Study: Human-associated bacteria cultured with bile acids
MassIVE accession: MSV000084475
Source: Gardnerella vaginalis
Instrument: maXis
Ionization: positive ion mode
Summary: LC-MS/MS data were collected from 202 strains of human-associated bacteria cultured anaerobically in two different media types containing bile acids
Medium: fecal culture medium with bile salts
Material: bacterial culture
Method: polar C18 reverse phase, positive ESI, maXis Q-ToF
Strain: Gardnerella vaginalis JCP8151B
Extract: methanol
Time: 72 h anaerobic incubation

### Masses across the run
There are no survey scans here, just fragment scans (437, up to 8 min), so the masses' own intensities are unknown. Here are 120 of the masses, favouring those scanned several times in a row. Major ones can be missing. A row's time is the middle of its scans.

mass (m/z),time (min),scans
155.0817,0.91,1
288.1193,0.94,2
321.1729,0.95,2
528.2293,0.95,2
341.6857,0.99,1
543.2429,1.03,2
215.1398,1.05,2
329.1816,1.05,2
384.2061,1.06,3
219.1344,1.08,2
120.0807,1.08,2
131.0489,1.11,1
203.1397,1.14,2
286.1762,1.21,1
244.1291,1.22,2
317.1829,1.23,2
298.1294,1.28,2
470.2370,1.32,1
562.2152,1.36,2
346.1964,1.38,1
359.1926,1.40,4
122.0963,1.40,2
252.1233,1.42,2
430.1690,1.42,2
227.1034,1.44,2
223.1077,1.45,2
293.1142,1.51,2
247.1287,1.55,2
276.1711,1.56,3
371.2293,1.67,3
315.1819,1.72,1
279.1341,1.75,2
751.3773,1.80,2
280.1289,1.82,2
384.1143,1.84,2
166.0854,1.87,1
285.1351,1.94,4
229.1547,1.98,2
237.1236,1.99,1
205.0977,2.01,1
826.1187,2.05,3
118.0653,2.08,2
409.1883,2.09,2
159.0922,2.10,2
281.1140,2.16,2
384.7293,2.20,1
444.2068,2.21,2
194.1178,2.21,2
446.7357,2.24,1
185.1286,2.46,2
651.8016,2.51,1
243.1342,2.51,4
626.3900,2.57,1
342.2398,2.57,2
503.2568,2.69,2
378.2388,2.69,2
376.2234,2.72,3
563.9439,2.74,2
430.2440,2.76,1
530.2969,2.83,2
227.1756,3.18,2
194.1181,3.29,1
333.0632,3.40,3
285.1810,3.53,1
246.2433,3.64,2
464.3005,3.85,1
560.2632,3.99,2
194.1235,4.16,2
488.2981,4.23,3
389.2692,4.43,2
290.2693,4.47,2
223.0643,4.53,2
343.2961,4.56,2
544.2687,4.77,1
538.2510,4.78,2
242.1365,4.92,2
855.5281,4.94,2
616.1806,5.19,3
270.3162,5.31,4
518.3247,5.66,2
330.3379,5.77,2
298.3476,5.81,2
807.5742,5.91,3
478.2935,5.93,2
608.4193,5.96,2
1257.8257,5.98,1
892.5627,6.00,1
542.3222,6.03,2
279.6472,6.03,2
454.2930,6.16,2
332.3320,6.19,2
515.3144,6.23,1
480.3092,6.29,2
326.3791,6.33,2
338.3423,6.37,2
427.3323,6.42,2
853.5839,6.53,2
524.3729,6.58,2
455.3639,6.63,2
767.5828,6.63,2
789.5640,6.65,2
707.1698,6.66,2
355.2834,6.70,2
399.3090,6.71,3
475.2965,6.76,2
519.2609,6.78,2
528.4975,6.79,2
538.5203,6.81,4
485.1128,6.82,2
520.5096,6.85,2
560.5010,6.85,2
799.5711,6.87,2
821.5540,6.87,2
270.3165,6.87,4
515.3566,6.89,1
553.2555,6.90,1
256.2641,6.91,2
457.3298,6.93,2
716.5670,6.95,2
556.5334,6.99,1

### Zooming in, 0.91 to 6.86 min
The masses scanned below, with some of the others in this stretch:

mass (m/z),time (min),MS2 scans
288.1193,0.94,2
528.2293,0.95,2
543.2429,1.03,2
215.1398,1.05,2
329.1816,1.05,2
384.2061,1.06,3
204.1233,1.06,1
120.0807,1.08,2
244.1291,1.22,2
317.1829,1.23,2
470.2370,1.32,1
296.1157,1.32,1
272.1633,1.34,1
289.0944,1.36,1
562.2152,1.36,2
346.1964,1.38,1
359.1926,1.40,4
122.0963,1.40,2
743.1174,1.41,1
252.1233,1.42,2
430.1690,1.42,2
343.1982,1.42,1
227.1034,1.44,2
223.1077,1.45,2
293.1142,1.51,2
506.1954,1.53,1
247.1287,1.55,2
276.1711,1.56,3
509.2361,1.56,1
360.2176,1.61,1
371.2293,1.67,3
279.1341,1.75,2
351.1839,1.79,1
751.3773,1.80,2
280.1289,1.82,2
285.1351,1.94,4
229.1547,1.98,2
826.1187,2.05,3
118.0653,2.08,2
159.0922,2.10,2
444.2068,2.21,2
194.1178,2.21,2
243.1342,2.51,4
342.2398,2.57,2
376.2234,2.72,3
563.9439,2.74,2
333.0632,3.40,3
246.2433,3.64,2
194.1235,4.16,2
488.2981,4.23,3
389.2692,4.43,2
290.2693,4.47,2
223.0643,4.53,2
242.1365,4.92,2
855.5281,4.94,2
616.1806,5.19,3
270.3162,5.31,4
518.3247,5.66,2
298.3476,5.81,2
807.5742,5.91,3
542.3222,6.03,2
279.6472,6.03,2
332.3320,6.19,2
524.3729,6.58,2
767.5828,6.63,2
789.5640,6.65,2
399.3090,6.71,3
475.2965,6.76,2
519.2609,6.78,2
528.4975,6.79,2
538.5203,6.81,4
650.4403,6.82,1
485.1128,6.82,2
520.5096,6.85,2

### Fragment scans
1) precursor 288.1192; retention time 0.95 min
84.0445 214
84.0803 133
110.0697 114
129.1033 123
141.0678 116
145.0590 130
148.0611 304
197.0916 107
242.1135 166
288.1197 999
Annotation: The ion is C11H18N3O6+. (p = 0.93).
Chance of each structure for C11H17N3O6 [M+H]+: O=NN1CCC(C(=O)NC(CCC(=O)O)C(=O)O)CC1 (in silico) 9%; CC(=O)CC(=O)NCC(=O)NC(CCC(N)=O)C(=O)O 5%; none of these 86%
Assigned peaks: 288.1197 C11H18N3O6+ (precursor); 242.1135 C10H16N3O4+ loss of CH2O2; 197.0916 C9H13N2O3+ loss of C2H5NO3; 148.0611 C5H10NO4+; 84.0803 C5H10N+; 84.0445 C4H6NO+

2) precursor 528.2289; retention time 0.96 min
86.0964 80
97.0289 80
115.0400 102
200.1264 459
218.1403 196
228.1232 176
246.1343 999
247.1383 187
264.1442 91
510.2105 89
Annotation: The ion is C21H38NO14+. (p = 0.97).
Assigned peaks: 264.1442 C11H22NO6+; 246.1343 C11H20NO5+; 228.1232 C11H18NO4+; 97.0289 C5H5O2+; 86.0964 C5H12N+

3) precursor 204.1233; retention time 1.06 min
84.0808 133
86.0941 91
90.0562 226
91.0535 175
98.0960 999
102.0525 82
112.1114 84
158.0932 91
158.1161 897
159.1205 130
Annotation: The ion is C9H18NO4+. (p = 1.00). Likely class: Carboxylic acids and derivatives.
Assigned peaks: 112.1114 C7H14N+ loss of C2H4O4; 98.0960 C6H12N+; 91.0535 C7H7+; 84.0808 C5H10N+

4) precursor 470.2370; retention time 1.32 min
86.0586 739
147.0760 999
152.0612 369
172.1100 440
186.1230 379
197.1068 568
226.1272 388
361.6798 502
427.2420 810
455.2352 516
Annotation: Low-mass fragments fit 147.0760 C5H11N2O3+. No confident formula. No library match.

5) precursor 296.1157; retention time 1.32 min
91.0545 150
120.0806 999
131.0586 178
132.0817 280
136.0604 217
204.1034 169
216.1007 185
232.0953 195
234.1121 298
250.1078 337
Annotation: Low-mass fragments fit 120.0806 C8H10N+, 91.0545 C7H7+. No confident formula. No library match.

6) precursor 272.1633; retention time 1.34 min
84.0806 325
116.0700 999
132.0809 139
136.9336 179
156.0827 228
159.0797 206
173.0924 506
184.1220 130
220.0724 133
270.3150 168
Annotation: Tentative composition C17H22NO2+. A better scan would help confirm this. Much of the strong signal is not assigned to this ion.

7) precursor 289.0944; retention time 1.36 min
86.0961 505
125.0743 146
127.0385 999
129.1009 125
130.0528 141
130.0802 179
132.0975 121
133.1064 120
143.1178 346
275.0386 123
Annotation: Low-mass fragments fit 143.1178 C7H15N2O+, 86.0961 C5H12N+. Ranked ion formulas (unconfirmed): C11H18N2O5P+ 0.08. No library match.

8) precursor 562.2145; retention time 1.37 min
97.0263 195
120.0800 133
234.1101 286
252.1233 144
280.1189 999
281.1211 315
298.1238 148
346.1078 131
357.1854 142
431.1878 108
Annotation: Tentative composition C24H36NO14+. A better scan would help confirm this. (p = 0.72).
Assigned peaks: 298.1238 C21H16NO+; 280.1189 C14H18NO5+; 252.1233 C13H18NO4+; 120.0800 C8H10N+

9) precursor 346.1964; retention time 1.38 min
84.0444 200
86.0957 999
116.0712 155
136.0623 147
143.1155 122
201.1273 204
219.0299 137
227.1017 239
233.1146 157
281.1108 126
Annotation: Likely formula C15H27N3O6 ([M+H]+, ion C15H28N3O6+). A better scan would help confirm this. (p = 0.83).
Assigned peaks: 227.1017 C10H15N2O4+; 201.1273 C14H17O+; 136.0623 C7H8N2O+•; 116.0712 C5H10NO2+; 86.0957 C5H12N+; 84.0444 C4H6NO+

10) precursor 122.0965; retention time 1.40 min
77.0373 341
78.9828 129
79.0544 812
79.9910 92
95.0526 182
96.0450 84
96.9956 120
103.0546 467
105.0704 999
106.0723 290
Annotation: Neutral losses: NH3 to 105.0704. Ranked ion formulas (unconfirmed): C8H12N+ 0.54. Top candidate: [M+H]+ of C8H11N. Under C8H12N+: assigned ions: 105.0704 C8H9+, 79.0544 C6H7+. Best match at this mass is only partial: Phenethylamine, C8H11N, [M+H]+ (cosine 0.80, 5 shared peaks).

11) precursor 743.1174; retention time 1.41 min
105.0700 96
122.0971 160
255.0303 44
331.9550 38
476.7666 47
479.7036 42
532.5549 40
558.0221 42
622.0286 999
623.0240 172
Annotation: Low-mass fragments fit 122.0971 C8H12N+, 105.0700 C8H9+. No confident formula. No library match.

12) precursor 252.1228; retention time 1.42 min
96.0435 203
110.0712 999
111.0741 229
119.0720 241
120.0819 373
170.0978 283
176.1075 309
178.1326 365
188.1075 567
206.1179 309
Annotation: Likely formula C13H17NO4 ([M+H]+, ion C13H18NO4+).

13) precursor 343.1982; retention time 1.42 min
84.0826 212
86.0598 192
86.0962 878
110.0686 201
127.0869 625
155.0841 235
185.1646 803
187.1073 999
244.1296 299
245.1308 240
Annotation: Likely formula C15H26N4O5 ([M+H]+, ion C15H27N4O5+). A better scan would help confirm this. (p = 0.85).
Assigned peaks: 244.1296 C10H18N3O4+ loss of C5H9NO; 187.1073 C8H15N2O3+; 185.1646 C10H21N2O+; 127.0869 C6H11N2O+; 86.0962 C5H12N+; 86.0598 C4H8NO+

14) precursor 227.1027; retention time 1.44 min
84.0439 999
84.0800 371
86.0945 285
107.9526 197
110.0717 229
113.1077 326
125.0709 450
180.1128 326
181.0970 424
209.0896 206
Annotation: Likely formula C10H14N2O4 ([M+H]+, ion C10H15N2O4+). (p = 0.77).
Assigned peaks: 181.0970 C9H13N2O2+ loss of CH2O2; 125.0709 C6H9N2O+; 113.1077 C6H13N2+; 84.0800 C5H10N+; 84.0439 C4H6NO+

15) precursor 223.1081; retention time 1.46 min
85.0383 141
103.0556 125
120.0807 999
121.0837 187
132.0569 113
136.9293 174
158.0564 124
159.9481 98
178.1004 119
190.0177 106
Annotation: Likely formula C11H14N2O3 ([M+H]+, ion C11H15N2O3+). (p = 0.81). Likely class: Carboxylic acids and derivatives.
Chance of each structure for C11H14N2O3 [M+H]+: 2-acetamido-N-hydroxy-3-phenylpropanamide, CC(=O)NC(Cc1ccccc1)C(=O)NO 9%; Glycyl-phenylalanine, NCC(=O)NC(Cc1ccccc1)C(=O)O 5%; none of these 86%
Assigned peaks: 132.0569 C9H8O+•; 120.0807 C8H10N+

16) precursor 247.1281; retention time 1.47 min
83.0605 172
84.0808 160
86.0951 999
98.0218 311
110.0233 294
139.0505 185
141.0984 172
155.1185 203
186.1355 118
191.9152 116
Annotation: Tentative composition C10H19N2O5+. A better scan would help confirm this.

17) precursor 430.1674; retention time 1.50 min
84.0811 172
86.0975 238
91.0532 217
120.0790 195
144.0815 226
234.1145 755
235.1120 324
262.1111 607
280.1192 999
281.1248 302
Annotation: Low-mass fragments fit 84.0811 C5H10N+. No confident formula. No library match.

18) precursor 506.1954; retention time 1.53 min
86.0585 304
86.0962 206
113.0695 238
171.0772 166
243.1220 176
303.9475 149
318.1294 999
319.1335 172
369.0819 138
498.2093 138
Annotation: Low-mass fragments fit 86.0962 C5H12N+. No confident formula. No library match.

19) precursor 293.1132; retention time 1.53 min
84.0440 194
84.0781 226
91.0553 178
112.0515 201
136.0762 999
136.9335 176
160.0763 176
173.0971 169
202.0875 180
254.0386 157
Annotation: Tentative composition C14H17N2O5+.

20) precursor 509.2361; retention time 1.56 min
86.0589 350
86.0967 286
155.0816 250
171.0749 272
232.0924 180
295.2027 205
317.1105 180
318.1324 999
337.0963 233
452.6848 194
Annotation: Tentative composition C22H33N6O8+. Another ion of the same compound would help confirm this. (p = 0.75).
Assigned peaks: 295.2027 C16H27N2O3+; 232.0924 C8H14N3O5+; 171.0749 C5H9N5O2+•; 155.0816 C7H11N2O2+; 86.0967 C5H12N+

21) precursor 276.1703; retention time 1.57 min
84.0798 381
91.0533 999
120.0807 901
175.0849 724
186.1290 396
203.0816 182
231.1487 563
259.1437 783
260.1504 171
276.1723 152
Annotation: Likely formula C15H21N3O2 ([M+H]+, ion C15H22N3O2+). A better scan would help confirm this. (p = 0.75).
Assigned peaks: 276.1723 C15H22N3O2+ (precursor); 259.1437 C15H19N2O2+ loss of NH3; 231.1487 C14H19N2O+ loss of CH3NO; 203.0816 C11H11N2O2+ loss of C4H11N; 120.0807 C8H10N+; 91.0533 C7H7+; 84.0798 C5H10N+

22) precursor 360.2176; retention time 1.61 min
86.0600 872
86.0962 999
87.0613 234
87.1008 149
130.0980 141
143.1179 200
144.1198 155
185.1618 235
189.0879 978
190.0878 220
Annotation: Tentative composition C21H30NO4+.

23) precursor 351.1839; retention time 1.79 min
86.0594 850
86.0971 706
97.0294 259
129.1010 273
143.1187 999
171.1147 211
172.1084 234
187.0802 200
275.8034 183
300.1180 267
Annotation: Tentative composition C19H28ClN2O2+. A better scan would help confirm this.

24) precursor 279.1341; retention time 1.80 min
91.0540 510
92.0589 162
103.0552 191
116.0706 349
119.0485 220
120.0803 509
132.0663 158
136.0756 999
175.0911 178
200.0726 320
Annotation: Likely formula C14H18N2O4 ([M+H]+, ion C14H19N2O4+). (p = 0.79).
Assigned peaks: 136.0756 C8H10NO+; 132.0663 C5H10NO3+; 120.0803 C8H10N+; 119.0485 C8H7O+; 116.0706 C5H10NO2+; 91.0540 C7H7+

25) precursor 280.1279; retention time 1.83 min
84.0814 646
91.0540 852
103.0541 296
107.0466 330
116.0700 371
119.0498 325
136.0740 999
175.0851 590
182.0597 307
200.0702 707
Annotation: Tentative composition C13H18N3O4+. A better scan would help confirm this. (p = 0.73).
Assigned peaks: 200.0702 C12H10NO2+; 182.0597 C12H8NO+; 119.0498 C8H7O+; 116.0700 C5H10NO2+; 103.0541 C8H7+; 91.0540 C7H7+; 84.0814 C5H10N+

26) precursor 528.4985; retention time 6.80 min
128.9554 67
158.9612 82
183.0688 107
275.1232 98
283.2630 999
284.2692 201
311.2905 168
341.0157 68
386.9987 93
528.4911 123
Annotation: Tentative composition C32H66NO4+. (p = 0.55). Likely class: Fatty Acyls.
Chance of each structure for C32H62O4 [M+NH4]+: ditridecan-2-yl hexanedioate, CCCCCCCCCCCC(C)OC(=O)CCCCC(=O)OC(C)CCCCCCCCCCC 4%; ethyl 12-dodecanoyloxyoctadecanoate, CCCCCCCCCCCC(=O)OC(CCCCCC)CCCCCCCCCCC(=O)OCC 4%; 4-tetradecanoyloxybutyl tetradecanoate, CCCCCCCCCCCCCC(=O)OCCCCOC(=O)CCCCCCCCCCCCC 4%; diundecan-6-yl decanedioate, CCCCCC(CCCCC)OC(=O)CCCCCCCCC(=O)OC(CCCCC)CCCCC 3%; none of these 85%
Assigned peaks: 283.2630 C18H35O2+

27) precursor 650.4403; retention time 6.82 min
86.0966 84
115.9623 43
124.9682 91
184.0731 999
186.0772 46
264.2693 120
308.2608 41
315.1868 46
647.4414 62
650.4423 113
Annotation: Likely the lipid PC 25:1;O (C33H64NO9P, [M+H]+). (p = 0.76).
Assigned peaks: 650.4423 C33H65NO9P+ (precursor); 264.2693 C18H34N+; 184.0731 C5H15NO4P+; 86.0966 C5H12N+

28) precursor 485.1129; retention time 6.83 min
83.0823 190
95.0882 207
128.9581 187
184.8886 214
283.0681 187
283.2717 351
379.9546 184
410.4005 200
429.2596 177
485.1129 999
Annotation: Tentative composition C23H21F3N2NaO3S+. Another ion of the same compound would help confirm this. Much of the strong signal is not assigned to this ion.

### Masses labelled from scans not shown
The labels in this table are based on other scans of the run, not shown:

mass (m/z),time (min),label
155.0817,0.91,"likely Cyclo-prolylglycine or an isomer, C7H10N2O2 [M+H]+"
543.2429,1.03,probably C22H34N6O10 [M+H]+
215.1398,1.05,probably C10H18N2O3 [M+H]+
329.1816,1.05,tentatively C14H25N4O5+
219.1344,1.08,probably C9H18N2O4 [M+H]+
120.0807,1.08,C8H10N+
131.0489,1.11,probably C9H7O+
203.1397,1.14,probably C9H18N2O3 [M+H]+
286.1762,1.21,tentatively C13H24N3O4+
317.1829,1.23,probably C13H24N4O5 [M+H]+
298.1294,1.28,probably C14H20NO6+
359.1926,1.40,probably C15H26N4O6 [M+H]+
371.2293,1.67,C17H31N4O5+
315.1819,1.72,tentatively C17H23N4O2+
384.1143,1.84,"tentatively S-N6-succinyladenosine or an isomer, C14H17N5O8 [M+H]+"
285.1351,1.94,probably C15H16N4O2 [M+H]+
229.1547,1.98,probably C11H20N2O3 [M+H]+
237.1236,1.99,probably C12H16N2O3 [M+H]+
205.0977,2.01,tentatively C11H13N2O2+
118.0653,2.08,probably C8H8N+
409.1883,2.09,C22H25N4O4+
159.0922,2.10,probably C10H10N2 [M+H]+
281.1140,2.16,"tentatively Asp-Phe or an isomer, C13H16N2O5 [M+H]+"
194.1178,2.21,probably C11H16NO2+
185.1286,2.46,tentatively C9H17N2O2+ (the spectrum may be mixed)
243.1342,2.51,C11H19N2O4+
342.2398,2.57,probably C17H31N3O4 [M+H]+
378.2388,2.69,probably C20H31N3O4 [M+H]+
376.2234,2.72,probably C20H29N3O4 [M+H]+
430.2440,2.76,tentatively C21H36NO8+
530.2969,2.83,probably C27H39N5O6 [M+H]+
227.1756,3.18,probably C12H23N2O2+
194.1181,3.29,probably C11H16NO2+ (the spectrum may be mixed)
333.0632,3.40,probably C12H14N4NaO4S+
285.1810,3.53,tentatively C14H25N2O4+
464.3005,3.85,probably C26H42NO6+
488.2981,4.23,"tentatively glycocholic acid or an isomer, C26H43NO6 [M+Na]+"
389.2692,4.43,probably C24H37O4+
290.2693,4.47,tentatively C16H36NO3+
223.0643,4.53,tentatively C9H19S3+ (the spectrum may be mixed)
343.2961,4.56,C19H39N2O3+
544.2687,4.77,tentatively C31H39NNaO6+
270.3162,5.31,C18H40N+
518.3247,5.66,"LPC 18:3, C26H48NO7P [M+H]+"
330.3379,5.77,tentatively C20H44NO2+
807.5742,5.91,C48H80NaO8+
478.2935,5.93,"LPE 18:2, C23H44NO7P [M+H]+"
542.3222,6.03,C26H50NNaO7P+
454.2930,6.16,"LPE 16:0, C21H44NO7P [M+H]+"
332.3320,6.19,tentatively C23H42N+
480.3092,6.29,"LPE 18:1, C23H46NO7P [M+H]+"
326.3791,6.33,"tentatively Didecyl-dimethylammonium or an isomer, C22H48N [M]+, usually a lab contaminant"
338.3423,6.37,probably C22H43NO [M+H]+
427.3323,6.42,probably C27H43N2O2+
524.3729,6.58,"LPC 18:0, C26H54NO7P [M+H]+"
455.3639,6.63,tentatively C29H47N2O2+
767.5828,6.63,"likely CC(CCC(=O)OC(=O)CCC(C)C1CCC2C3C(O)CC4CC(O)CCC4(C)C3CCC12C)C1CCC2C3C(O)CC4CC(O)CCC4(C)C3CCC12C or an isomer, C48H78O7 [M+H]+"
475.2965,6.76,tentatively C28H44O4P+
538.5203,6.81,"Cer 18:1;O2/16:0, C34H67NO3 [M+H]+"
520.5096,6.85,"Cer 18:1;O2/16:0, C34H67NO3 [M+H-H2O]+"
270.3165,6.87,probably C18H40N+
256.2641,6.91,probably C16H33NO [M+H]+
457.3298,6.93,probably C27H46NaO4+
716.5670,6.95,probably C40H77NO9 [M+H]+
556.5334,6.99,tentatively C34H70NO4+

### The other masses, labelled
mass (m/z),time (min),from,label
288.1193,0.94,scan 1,C11H18N3O6+
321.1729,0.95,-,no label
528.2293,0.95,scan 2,C21H38NO14+
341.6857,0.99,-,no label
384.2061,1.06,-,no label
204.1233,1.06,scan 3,C9H18NO4+
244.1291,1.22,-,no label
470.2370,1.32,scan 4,no label
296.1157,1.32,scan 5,no label
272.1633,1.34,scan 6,tentatively C17H22NO2+ (the spectrum may be mixed)
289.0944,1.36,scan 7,no label
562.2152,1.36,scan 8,tentatively C24H36NO14+
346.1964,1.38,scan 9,probably C15H27N3O6 [M+H]+
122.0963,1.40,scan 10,no label
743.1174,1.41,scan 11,no label
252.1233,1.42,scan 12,probably C13H17NO4 [M+H]+
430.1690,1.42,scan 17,no label
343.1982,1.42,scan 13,probably C15H26N4O5 [M+H]+
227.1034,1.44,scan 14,probably C10H14N2O4 [M+H]+
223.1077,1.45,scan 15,probably C11H14N2O3 [M+H]+
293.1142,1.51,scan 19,tentatively C14H17N2O5+
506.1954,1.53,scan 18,no label
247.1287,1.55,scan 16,tentatively C10H19N2O5+
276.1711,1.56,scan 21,probably C15H21N3O2 [M+H]+
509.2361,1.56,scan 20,tentatively C22H33N6O8+
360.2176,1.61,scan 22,tentatively C21H30NO4+
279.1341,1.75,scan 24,probably C14H18N2O4 [M+H]+
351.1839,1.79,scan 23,tentatively C19H28ClN2O2+
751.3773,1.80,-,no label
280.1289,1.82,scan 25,tentatively C13H18N3O4+
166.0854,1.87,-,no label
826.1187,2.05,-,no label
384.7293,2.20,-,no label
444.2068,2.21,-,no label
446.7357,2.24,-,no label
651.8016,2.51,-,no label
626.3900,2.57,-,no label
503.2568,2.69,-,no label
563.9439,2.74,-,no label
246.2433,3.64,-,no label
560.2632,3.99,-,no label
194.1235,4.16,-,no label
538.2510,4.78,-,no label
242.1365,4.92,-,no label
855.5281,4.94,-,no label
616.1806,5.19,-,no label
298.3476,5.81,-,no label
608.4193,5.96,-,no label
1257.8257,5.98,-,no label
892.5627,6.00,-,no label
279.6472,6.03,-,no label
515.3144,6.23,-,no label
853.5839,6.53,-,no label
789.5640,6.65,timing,probably [M+Na]+ of the molecule that gives 767.5828 (C48H78O7)
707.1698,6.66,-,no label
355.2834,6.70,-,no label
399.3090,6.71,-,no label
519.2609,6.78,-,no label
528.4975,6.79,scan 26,tentatively C32H66NO4+
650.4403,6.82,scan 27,"likely PC 25:1;O, C33H64NO9P [M+H]+"
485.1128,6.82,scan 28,tentatively C23H21F3N2NaO3S+ (the spectrum may be mixed)
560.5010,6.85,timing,probably [M+Na]+ of the molecule that gives 538.5203 (Cer 18:1;O2/16:0)
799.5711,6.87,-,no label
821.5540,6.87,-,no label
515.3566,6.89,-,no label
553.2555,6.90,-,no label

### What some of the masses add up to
- At 6.63 min, 2 masses probably come from one molecule, likely CC(CCC(=O)OC(=O)CCC(C)C1CCC2C3C(O)CC4CC(O)CCC4(C)C3CCC12C)C1CCC2C3C(O)CC4CC(O)CCC4(C)C3CCC12C or an isomer (C48H78O7): 767.5828 [M+H]+ and 789.5640 [M+Na]+.
- At 6.81 min, 2 masses probably come from one molecule, Cer 18:1;O2/16:0 (C34H67NO3): 538.5203 [M+H]+ and 560.5010 [M+Na]+.